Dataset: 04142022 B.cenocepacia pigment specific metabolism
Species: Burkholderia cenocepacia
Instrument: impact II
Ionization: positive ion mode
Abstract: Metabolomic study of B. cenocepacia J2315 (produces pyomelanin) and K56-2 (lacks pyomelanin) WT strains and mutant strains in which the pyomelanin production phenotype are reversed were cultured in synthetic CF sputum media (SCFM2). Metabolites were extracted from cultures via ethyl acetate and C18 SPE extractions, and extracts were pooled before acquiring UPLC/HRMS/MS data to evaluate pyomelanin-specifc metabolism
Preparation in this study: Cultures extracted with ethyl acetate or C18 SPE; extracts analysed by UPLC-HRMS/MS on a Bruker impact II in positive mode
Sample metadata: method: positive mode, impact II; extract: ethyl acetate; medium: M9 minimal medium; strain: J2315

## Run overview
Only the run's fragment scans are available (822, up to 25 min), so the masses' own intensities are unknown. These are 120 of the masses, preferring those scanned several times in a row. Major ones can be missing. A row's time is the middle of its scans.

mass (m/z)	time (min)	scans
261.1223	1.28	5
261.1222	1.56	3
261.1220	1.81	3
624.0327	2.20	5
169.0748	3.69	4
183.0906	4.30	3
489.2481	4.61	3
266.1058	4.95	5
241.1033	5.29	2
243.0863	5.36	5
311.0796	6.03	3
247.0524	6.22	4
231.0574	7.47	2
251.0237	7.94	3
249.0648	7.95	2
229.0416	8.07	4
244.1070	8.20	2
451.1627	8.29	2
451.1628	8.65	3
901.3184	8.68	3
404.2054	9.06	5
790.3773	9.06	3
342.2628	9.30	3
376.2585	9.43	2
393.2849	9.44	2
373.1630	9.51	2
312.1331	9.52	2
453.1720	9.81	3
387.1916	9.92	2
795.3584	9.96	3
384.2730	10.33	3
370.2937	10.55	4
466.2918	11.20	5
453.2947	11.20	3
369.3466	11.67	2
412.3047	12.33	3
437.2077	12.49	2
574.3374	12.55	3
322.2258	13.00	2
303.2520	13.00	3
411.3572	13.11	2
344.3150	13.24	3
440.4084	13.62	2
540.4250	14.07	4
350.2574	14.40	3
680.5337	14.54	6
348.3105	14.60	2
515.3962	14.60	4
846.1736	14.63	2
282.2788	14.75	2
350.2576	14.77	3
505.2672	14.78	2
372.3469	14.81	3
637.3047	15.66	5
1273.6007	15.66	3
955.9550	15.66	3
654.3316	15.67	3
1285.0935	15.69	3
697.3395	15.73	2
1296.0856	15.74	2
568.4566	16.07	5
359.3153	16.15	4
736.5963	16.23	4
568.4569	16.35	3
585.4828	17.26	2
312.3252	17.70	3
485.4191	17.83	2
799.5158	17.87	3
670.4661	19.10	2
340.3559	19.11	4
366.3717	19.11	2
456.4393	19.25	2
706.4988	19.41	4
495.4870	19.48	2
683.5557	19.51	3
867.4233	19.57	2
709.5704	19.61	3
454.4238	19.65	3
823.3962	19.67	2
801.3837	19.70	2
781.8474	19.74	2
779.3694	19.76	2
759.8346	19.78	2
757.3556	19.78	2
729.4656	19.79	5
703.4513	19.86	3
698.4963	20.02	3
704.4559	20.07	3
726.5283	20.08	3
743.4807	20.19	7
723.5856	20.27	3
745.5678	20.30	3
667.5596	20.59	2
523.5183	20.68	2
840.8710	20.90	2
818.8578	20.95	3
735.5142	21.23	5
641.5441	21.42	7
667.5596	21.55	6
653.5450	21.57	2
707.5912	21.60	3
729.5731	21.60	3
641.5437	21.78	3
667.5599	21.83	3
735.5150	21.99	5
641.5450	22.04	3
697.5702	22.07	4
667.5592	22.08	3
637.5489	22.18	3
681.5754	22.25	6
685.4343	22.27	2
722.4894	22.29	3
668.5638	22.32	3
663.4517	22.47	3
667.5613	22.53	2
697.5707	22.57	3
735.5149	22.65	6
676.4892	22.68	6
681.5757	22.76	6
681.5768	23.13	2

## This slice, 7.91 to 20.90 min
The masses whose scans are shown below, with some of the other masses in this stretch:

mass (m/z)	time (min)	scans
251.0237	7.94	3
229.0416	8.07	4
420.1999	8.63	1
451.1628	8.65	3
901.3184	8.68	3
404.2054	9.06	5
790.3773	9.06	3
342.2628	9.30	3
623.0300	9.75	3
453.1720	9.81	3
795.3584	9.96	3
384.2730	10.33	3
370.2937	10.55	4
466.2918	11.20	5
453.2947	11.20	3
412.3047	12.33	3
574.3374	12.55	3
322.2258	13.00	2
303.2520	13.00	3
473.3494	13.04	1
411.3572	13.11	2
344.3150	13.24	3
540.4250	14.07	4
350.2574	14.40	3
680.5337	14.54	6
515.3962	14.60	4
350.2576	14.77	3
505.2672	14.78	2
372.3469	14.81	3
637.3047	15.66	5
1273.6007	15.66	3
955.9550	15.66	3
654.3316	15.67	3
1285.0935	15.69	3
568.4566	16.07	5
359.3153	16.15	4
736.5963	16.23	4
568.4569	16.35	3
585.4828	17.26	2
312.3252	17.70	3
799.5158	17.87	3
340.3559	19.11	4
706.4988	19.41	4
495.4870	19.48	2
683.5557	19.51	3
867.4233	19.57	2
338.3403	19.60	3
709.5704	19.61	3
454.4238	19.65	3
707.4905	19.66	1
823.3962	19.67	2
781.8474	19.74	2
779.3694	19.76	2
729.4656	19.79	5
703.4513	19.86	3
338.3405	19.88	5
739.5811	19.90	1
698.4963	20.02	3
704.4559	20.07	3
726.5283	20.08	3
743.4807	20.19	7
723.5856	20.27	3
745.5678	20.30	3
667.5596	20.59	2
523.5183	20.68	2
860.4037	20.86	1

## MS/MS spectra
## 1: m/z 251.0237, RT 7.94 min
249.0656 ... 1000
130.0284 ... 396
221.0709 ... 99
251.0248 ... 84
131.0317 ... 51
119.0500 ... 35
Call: The ion is C12H8N2NaOS+. This ion alone may not settle the call. Some main peaks are unassigned, so the spectrum may be mixed.

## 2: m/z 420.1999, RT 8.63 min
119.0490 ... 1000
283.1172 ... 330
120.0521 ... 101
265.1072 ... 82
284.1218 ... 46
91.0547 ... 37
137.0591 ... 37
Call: Likely formula C22H26O7 ([M+NH4]+, ion C22H30NO7+). Estimated probability 0.90.
Peak formulas, by exact mass:
  283.1172 C14H19O6+
  265.1072 C14H17O5+
  119.0490 C8H7O+

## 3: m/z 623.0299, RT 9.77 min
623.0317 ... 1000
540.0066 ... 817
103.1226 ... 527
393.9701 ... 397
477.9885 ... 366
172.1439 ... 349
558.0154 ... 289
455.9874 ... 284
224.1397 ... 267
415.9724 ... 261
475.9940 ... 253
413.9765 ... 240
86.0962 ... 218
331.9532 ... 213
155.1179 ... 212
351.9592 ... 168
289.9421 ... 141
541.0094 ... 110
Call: Small ions: 103.1226 C5H15N2+, 86.0962 C5H12N+. Often a marker: 86.0962 (leucine or isoleucine immonium); isomers are possible. Formula: undetermined. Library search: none.

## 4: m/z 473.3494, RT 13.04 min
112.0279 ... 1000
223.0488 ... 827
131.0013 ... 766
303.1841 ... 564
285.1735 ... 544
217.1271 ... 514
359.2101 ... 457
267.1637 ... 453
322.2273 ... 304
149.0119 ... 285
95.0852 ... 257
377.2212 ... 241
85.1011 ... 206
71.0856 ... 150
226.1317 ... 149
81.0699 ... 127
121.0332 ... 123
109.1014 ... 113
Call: Small ions: 109.1014 C8H13+, 95.0852 C7H11+, 85.1011 C6H13+, 81.0699 C6H9+, 71.0856 C5H11+. Formula: undetermined. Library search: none.

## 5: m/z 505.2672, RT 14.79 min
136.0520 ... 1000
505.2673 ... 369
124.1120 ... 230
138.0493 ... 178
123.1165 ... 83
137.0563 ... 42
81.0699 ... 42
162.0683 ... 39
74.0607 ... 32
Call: Small ions: 124.1120 C8H14N+, 123.1165 C9H15+. Formula: undetermined. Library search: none.

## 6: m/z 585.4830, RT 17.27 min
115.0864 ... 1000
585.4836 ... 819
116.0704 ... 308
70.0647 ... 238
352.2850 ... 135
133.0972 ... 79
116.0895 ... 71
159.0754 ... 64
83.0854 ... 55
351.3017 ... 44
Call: Best ion formula, uncertain: C33H65N2O6+. Estimated probability 0.73. Class: Carboxylic acids and derivatives.
Peak formulas, by exact mass:
  585.4836 C33H65N2O6+ precursor
  352.2850 C21H38NO3+
  351.3017 C21H39N2O2+
  159.0754 C6H11N2O3+
  133.0972 C5H13N2O2+
  116.0704 C5H10NO2+
  115.0864 C5H11N2O+
  83.0854 C6H11+
  70.0647 C4H8N+

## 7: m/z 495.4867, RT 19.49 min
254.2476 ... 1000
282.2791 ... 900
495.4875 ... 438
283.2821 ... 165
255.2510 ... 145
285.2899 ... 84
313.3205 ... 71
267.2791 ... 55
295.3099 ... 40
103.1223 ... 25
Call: Likely formula C31H62N2O2 ([M+H]+, ion C31H63N2O2+). Estimated probability 0.90. Class: Fatty Acyls.
Peak formulas, by exact mass:
  495.4875 C31H63N2O2+ precursor
  313.3205 C19H41N2O+
  295.3099 C19H39N2+
  285.2899 C17H37N2O+
  282.2791 C18H36NO+
  267.2791 C17H35N2+
  254.2476 C16H32NO+
Ranked candidates for C31H62N2O2 [M+H]+:
  CCCCCCCCCCCCCC(=O)N(C)CCCN(C)C(=O)CCCCCCCCCCC (in silico), p=0.16
  none of these, p=0.84

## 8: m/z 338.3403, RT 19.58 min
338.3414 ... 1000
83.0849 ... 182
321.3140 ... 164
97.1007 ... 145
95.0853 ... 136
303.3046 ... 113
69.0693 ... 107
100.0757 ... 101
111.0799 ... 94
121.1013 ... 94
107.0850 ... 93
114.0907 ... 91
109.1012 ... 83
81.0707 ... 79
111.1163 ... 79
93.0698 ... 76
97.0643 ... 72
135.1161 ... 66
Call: Likely formula C22H43NO ([M+H]+, ion C22H44NO+). Estimated probability 0.94. Class: Fatty Acyls.
Peak formulas, by exact mass:
  338.3414 C22H44NO+ precursor
  321.3140 C22H41O+
  303.3046 C22H39+
  135.1161 C10H15+
  121.1013 C9H13+
  114.0907 C6H12NO+
  111.1163 C8H15+
  111.0799 C7H11O+
  109.1012 C8H13+
  107.0850 C8H11+
  100.0757 C5H10NO+
  97.1007 C7H13+
  97.0643 C6H9O+
  95.0853 C7H11+
  93.0698 C7H9+
  83.0849 C6H11+
  81.0707 C6H9+
  69.0693 C5H9+

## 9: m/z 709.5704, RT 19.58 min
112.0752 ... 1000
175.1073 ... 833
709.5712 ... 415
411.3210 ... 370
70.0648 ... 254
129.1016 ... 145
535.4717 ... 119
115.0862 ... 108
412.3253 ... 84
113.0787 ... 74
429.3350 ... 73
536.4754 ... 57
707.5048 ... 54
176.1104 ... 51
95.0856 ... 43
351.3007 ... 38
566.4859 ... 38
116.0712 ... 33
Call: Small ions: 115.0862 C5H11N2O+, 70.0648 C4H8N+. Often a marker: 70.0648 (proline immonium); isomers are possible. Formula candidates: C41H77N2O7+ 0.11. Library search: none.

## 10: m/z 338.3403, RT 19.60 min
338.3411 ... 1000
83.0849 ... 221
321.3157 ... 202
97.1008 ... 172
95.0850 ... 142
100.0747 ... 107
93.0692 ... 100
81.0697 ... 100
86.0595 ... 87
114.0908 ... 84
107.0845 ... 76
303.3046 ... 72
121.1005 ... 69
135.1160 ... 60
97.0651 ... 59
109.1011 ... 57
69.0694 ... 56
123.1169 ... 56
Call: Likely formula C22H43NO ([M+H]+, ion C22H44NO+). Estimated probability 0.94. Class: Fatty Acyls.
Peak formulas, by exact mass:
  338.3411 C22H44NO+ precursor
  321.3157 C22H41O+
  303.3046 C22H39+
  135.1160 C10H15+
  123.1169 C9H15+
  121.1005 C9H13+
  114.0908 C6H12NO+
  109.1011 C8H13+
  107.0845 C8H11+
  100.0747 C5H10NO+
  97.1008 C7H13+
  97.0651 C6H9O+
  95.0850 C7H11+
  93.0692 C7H9+
  86.0595 C4H8NO+
  83.0849 C6H11+
  81.0697 C6H9+
  69.0694 C5H9+

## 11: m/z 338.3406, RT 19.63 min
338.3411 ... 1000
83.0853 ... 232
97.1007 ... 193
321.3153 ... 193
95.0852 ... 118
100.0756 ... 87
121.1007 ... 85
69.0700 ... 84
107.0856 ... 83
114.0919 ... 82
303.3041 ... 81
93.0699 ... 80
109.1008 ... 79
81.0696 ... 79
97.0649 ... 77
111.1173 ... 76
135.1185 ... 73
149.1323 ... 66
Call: Likely formula C22H43NO ([M+H]+, ion C22H44NO+). Estimated probability 0.94. Class: Fatty Acyls.
Peak formulas, by exact mass:
  338.3411 C22H44NO+ precursor
  321.3153 C22H41O+
  303.3041 C22H39+
  149.1323 C11H17+
  121.1007 C9H13+
  114.0919 C6H12NO+
  111.1173 C8H15+
  109.1008 C8H13+
  107.0856 C8H11+
  100.0756 C5H10NO+
  97.1007 C7H13+
  97.0649 C6H9O+
  95.0852 C7H11+
  93.0699 C7H9+
  83.0853 C6H11+
  81.0696 C6H9+
  69.0700 C5H9+

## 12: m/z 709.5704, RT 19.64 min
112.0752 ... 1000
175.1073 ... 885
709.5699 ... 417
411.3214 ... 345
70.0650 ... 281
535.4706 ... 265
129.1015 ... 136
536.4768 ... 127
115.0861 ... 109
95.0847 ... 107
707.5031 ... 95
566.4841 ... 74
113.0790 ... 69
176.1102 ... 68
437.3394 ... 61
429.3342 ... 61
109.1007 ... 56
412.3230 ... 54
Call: Small ions: 115.0861 C5H11N2O+, 70.0650 C4H8N+. Often a marker: 70.0650 (proline immonium); isomers are possible. Formula: undetermined. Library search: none.

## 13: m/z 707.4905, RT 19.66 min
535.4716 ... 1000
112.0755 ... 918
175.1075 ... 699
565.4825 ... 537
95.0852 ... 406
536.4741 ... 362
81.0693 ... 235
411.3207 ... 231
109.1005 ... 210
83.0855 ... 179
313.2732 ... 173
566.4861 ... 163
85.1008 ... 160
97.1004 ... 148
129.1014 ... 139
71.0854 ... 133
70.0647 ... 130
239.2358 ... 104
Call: Small ions: 97.1004 C7H13+, 85.1008 C6H13+, 83.0855 C6H11+, 71.0854 C5H11+, 70.0647 C4H8N+. Formula: undetermined. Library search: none.

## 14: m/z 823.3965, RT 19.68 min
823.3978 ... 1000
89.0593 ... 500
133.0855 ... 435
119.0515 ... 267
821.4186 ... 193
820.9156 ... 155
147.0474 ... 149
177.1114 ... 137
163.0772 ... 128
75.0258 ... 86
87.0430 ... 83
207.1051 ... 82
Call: Small ions: 89.0593 C4H9O2+, 87.0430 C4H7O2+. Often a marker: 89.0593 (polyethylene glycol unit); isomers are possible. Formula: undetermined. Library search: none.

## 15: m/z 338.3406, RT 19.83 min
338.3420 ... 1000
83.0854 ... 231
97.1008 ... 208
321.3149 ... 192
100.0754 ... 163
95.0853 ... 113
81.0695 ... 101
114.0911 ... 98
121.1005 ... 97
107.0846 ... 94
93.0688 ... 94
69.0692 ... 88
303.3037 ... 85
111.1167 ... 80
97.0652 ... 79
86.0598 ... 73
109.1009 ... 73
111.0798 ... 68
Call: Tentatively the lipid FA 22:1 amide (C22H43NO, [M+H]+). Estimated probability 0.54.
Peak formulas, by exact mass:
  338.3420 C22H44NO+ precursor
  321.3149 C22H41O+
  303.3037 C22H39+
  121.1005 C9H13+
  114.0911 C6H12NO+
  111.1167 C8H15+
  111.0798 C7H11O+
  109.1009 C8H13+
  107.0846 C8H11+
  100.0754 C5H10NO+
  97.1008 C7H13+
  97.0652 C6H9O+
  95.0853 C7H11+
  93.0688 C7H9+
  86.0598 C4H8NO+
  83.0854 C6H11+
  81.0695 C6H9+
  69.0692 C5H9+

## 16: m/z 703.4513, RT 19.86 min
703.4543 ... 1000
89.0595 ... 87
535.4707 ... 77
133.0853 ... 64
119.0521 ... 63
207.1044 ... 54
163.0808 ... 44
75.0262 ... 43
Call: Best ion formula, uncertain: C42H64NaO7+. This ion alone may not settle the call.

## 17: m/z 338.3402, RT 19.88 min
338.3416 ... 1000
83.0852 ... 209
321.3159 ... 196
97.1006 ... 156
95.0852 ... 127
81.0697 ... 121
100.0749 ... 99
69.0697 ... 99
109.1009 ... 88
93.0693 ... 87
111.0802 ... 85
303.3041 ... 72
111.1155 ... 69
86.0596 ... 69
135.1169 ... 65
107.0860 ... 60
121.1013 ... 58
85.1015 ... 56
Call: Likely formula C22H43NO ([M+H]+, ion C22H44NO+). Estimated probability 0.94. Class: Fatty Acyls.
Peak formulas, by exact mass:
  338.3416 C22H44NO+ precursor
  321.3159 C22H41O+
  303.3041 C22H39+
  135.1169 C10H15+
  121.1013 C9H13+
  111.1155 C8H15+
  111.0802 C7H11O+
  109.1009 C8H13+
  107.0860 C8H11+
  100.0749 C5H10NO+
  97.1006 C7H13+
  95.0852 C7H11+
  93.0693 C7H9+
  86.0596 C4H8NO+
  85.1015 C6H13+
  83.0852 C6H11+
  81.0697 C6H9+
  69.0697 C5H9+

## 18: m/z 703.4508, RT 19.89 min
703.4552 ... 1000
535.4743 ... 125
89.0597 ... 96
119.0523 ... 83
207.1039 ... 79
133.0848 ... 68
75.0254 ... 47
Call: Best ion formula, uncertain: C42H64NaO7+. This ion alone may not settle the call.

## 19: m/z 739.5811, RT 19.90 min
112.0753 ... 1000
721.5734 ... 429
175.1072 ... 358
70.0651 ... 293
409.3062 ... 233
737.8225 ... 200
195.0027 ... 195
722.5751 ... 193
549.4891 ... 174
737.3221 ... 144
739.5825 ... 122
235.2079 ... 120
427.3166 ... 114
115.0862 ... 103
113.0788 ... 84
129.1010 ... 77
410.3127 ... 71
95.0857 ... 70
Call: Precursor loses H2O to 721.5734. Small ions: 115.0862 C5H11N2O+, 95.0857 C7H11+, 70.0651 C4H8N+. Often a marker: 70.0651 (proline immonium); isomers are possible. Formula candidates: C42H79N2O8+ 0.40. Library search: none.

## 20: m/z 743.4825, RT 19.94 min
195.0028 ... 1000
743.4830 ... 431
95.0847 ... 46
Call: Best ion formula, uncertain: C38H73NaO10P+.
Peak formulas, by exact mass:
  743.4830 C38H73NaO10P+ precursor
  195.0028 C3H9NaO6P+
  95.0847 C7H11+

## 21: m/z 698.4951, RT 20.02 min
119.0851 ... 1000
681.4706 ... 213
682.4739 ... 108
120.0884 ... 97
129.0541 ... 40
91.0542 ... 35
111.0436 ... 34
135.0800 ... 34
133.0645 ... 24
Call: Likely formula C42H64O7 ([M+NH4]+, ion C42H68NO7+). Estimated probability 0.72.
Peak formulas, by exact mass:
  681.4706 C42H65O7+
  129.0541 C6H9O3+
  119.0851 C9H11+
Ranked candidates for C42H64O7 [M+NH4]+:
  CCCCCCCCCCCCCCCCCC(=O)OCC(O)C1OC(c2ccc(C)c(C)c2)OC2COC(c3ccc(C)c(C)c3)OC21, p=0.33
  none of these, p=0.67

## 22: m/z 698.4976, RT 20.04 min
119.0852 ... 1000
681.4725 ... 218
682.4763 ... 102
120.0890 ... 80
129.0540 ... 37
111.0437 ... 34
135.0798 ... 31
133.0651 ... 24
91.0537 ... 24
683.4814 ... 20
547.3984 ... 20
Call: Likely formula C42H64O7 ([M+NH4]+, ion C42H68NO7+). Estimated probability 0.72.
Peak formulas, by exact mass:
  681.4725 C42H65O7+
  119.0852 C9H11+
Ranked candidates for C42H64O7 [M+NH4]+:
  CCCCCCCCCCCCCCCCCC(=O)OCC(O)C1OC(c2ccc(C)c(C)c2)OC2COC(c3ccc(C)c(C)c3)OC21, p=0.33
  none of these, p=0.67

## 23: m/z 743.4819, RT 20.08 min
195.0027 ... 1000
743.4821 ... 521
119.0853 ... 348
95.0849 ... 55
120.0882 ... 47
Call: Likely formula C38H73O10P ([M+Na]+, ion C38H73NaO10P+). Estimated probability 0.78.
Peak formulas, by exact mass:
  743.4821 C38H73NaO10P+ precursor
  195.0027 C3H9NaO6P+
  119.0853 C9H11+
  95.0849 C7H11+

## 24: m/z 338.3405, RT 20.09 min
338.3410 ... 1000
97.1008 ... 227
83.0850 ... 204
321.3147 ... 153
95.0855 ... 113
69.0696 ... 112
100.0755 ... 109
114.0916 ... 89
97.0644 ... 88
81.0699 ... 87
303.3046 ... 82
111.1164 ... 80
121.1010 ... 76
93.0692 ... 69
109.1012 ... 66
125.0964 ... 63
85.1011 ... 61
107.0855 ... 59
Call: Likely formula C22H43NO ([M+H]+, ion C22H44NO+). Estimated probability 0.93. Class: Fatty Acyls.
Peak formulas, by exact mass:
  338.3410 C22H44NO+ precursor
  321.3147 C22H41O+
  303.3046 C22H39+
  125.0964 C8H13O+
  121.1010 C9H13+
  114.0916 C6H12NO+
  111.1164 C8H15+
  109.1012 C8H13+
  107.0855 C8H11+
  100.0755 C5H10NO+
  97.1008 C7H13+
  97.0644 C6H9O+
  95.0855 C7H11+
  93.0692 C7H9+
  85.1011 C6H13+
  83.0850 C6H11+
  81.0699 C6H9+
  69.0696 C5H9+

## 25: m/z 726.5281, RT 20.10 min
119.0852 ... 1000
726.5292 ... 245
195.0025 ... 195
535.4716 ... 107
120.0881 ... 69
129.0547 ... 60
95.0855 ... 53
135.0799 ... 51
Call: Small ions: 119.0852 C9H11+, 95.0855 C7H11+. Formula: undetermined. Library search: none.

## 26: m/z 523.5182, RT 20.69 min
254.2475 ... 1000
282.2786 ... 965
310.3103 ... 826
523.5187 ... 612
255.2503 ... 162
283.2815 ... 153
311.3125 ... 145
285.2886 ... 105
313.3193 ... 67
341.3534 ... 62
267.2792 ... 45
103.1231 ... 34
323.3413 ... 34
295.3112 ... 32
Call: Formula candidates: C33H67N2O2+ 0.27. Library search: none.

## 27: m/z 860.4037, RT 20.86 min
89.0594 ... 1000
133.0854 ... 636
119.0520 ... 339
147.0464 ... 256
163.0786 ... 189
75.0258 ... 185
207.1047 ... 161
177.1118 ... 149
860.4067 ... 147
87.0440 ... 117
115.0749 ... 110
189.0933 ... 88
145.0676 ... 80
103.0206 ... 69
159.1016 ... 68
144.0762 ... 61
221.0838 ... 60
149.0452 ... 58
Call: Small ions: 89.0594 C4H9O2+, 87.0440 C4H7O2+. Often a marker: 89.0594 (polyethylene glycol unit); isomers are possible. Formula: undetermined. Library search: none.

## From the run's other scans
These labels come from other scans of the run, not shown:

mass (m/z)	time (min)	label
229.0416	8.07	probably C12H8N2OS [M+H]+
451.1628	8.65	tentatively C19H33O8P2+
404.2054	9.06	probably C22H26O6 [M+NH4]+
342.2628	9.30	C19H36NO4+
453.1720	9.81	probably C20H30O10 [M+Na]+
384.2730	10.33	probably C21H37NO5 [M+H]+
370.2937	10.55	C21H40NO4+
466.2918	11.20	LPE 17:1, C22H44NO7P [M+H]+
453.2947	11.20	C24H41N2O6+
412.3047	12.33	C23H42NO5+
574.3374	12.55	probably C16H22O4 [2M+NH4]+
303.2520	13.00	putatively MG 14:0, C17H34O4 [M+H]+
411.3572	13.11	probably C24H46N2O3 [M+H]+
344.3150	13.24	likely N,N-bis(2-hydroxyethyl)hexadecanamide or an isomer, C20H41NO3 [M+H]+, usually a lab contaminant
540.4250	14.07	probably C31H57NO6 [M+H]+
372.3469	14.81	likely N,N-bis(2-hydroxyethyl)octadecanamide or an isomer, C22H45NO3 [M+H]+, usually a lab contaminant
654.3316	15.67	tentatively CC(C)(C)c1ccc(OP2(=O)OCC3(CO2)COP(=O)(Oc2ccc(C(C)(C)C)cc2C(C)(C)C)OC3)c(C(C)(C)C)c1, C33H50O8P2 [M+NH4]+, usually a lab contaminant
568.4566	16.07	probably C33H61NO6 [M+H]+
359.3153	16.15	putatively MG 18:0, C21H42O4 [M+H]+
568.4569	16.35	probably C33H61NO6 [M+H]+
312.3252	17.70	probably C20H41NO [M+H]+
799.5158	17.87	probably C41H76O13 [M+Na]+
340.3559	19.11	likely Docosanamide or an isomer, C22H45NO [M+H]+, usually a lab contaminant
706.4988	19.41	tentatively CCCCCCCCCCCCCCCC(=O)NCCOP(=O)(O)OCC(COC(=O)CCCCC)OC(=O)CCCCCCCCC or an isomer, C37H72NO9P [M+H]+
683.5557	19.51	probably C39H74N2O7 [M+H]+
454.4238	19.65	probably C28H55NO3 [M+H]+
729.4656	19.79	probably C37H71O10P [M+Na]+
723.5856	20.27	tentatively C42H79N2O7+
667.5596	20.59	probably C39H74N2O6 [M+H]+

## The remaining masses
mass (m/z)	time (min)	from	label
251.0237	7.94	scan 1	probably C12H8N2NaOS+ (the spectrum may be mixed)
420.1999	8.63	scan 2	probably C22H26O7 [M+NH4]+
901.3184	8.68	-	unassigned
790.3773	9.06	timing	probably [2M+NH4]+ of the molecule that gives 404.2054 (C22H26O6)
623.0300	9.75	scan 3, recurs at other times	unassigned (perhaps background, or a peak's tail)
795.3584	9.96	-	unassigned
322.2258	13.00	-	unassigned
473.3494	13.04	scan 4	unassigned
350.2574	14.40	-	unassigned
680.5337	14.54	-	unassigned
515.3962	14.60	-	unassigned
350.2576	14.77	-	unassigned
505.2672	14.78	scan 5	unassigned
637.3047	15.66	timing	probably [M+H]+ of the molecule that gives 654.3316 (C33H50O8P2), usually a lab contaminant
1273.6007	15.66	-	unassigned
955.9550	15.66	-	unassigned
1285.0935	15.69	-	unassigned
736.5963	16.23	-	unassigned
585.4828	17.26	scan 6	tentatively C33H65N2O6+
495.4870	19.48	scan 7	probably C31H62N2O2 [M+H]+
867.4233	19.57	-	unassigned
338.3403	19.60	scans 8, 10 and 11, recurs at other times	probably C22H43NO [M+H]+ (perhaps background, or a peak's tail)
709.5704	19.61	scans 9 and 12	unassigned
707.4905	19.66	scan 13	unassigned
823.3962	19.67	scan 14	unassigned
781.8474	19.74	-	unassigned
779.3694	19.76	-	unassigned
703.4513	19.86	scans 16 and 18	tentatively C42H64NaO7+
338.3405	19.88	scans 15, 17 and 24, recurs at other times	tentatively FA 22:1 amide, C22H43NO [M+H]+, usually a lab contaminant (perhaps background, or a peak's tail)
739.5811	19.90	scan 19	unassigned
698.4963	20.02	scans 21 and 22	probably C42H64O7 [M+NH4]+
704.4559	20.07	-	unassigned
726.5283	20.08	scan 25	unassigned
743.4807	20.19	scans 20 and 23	probably C38H73O10P [M+Na]+
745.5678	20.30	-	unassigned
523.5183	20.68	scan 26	unassigned
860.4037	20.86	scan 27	unassigned

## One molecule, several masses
- At 9.06 min, 2 masses probably come from one molecule, C22H26O6: 404.2054 [M+NH4]+ and 790.3773 [2M+NH4]+.
- At 15.67 min, 2 masses probably come from one molecule, tentatively CC(C)(C)c1ccc(OP2(=O)OCC3(CO2)COP(=O)(Oc2ccc(C(C)(C)C)cc2C(C)(C)C)OC3)c(C(C)(C)C)c1 (C33H50O8P2), usually a lab contaminant: 654.3316 [M+NH4]+ and 637.3047 [M+H]+.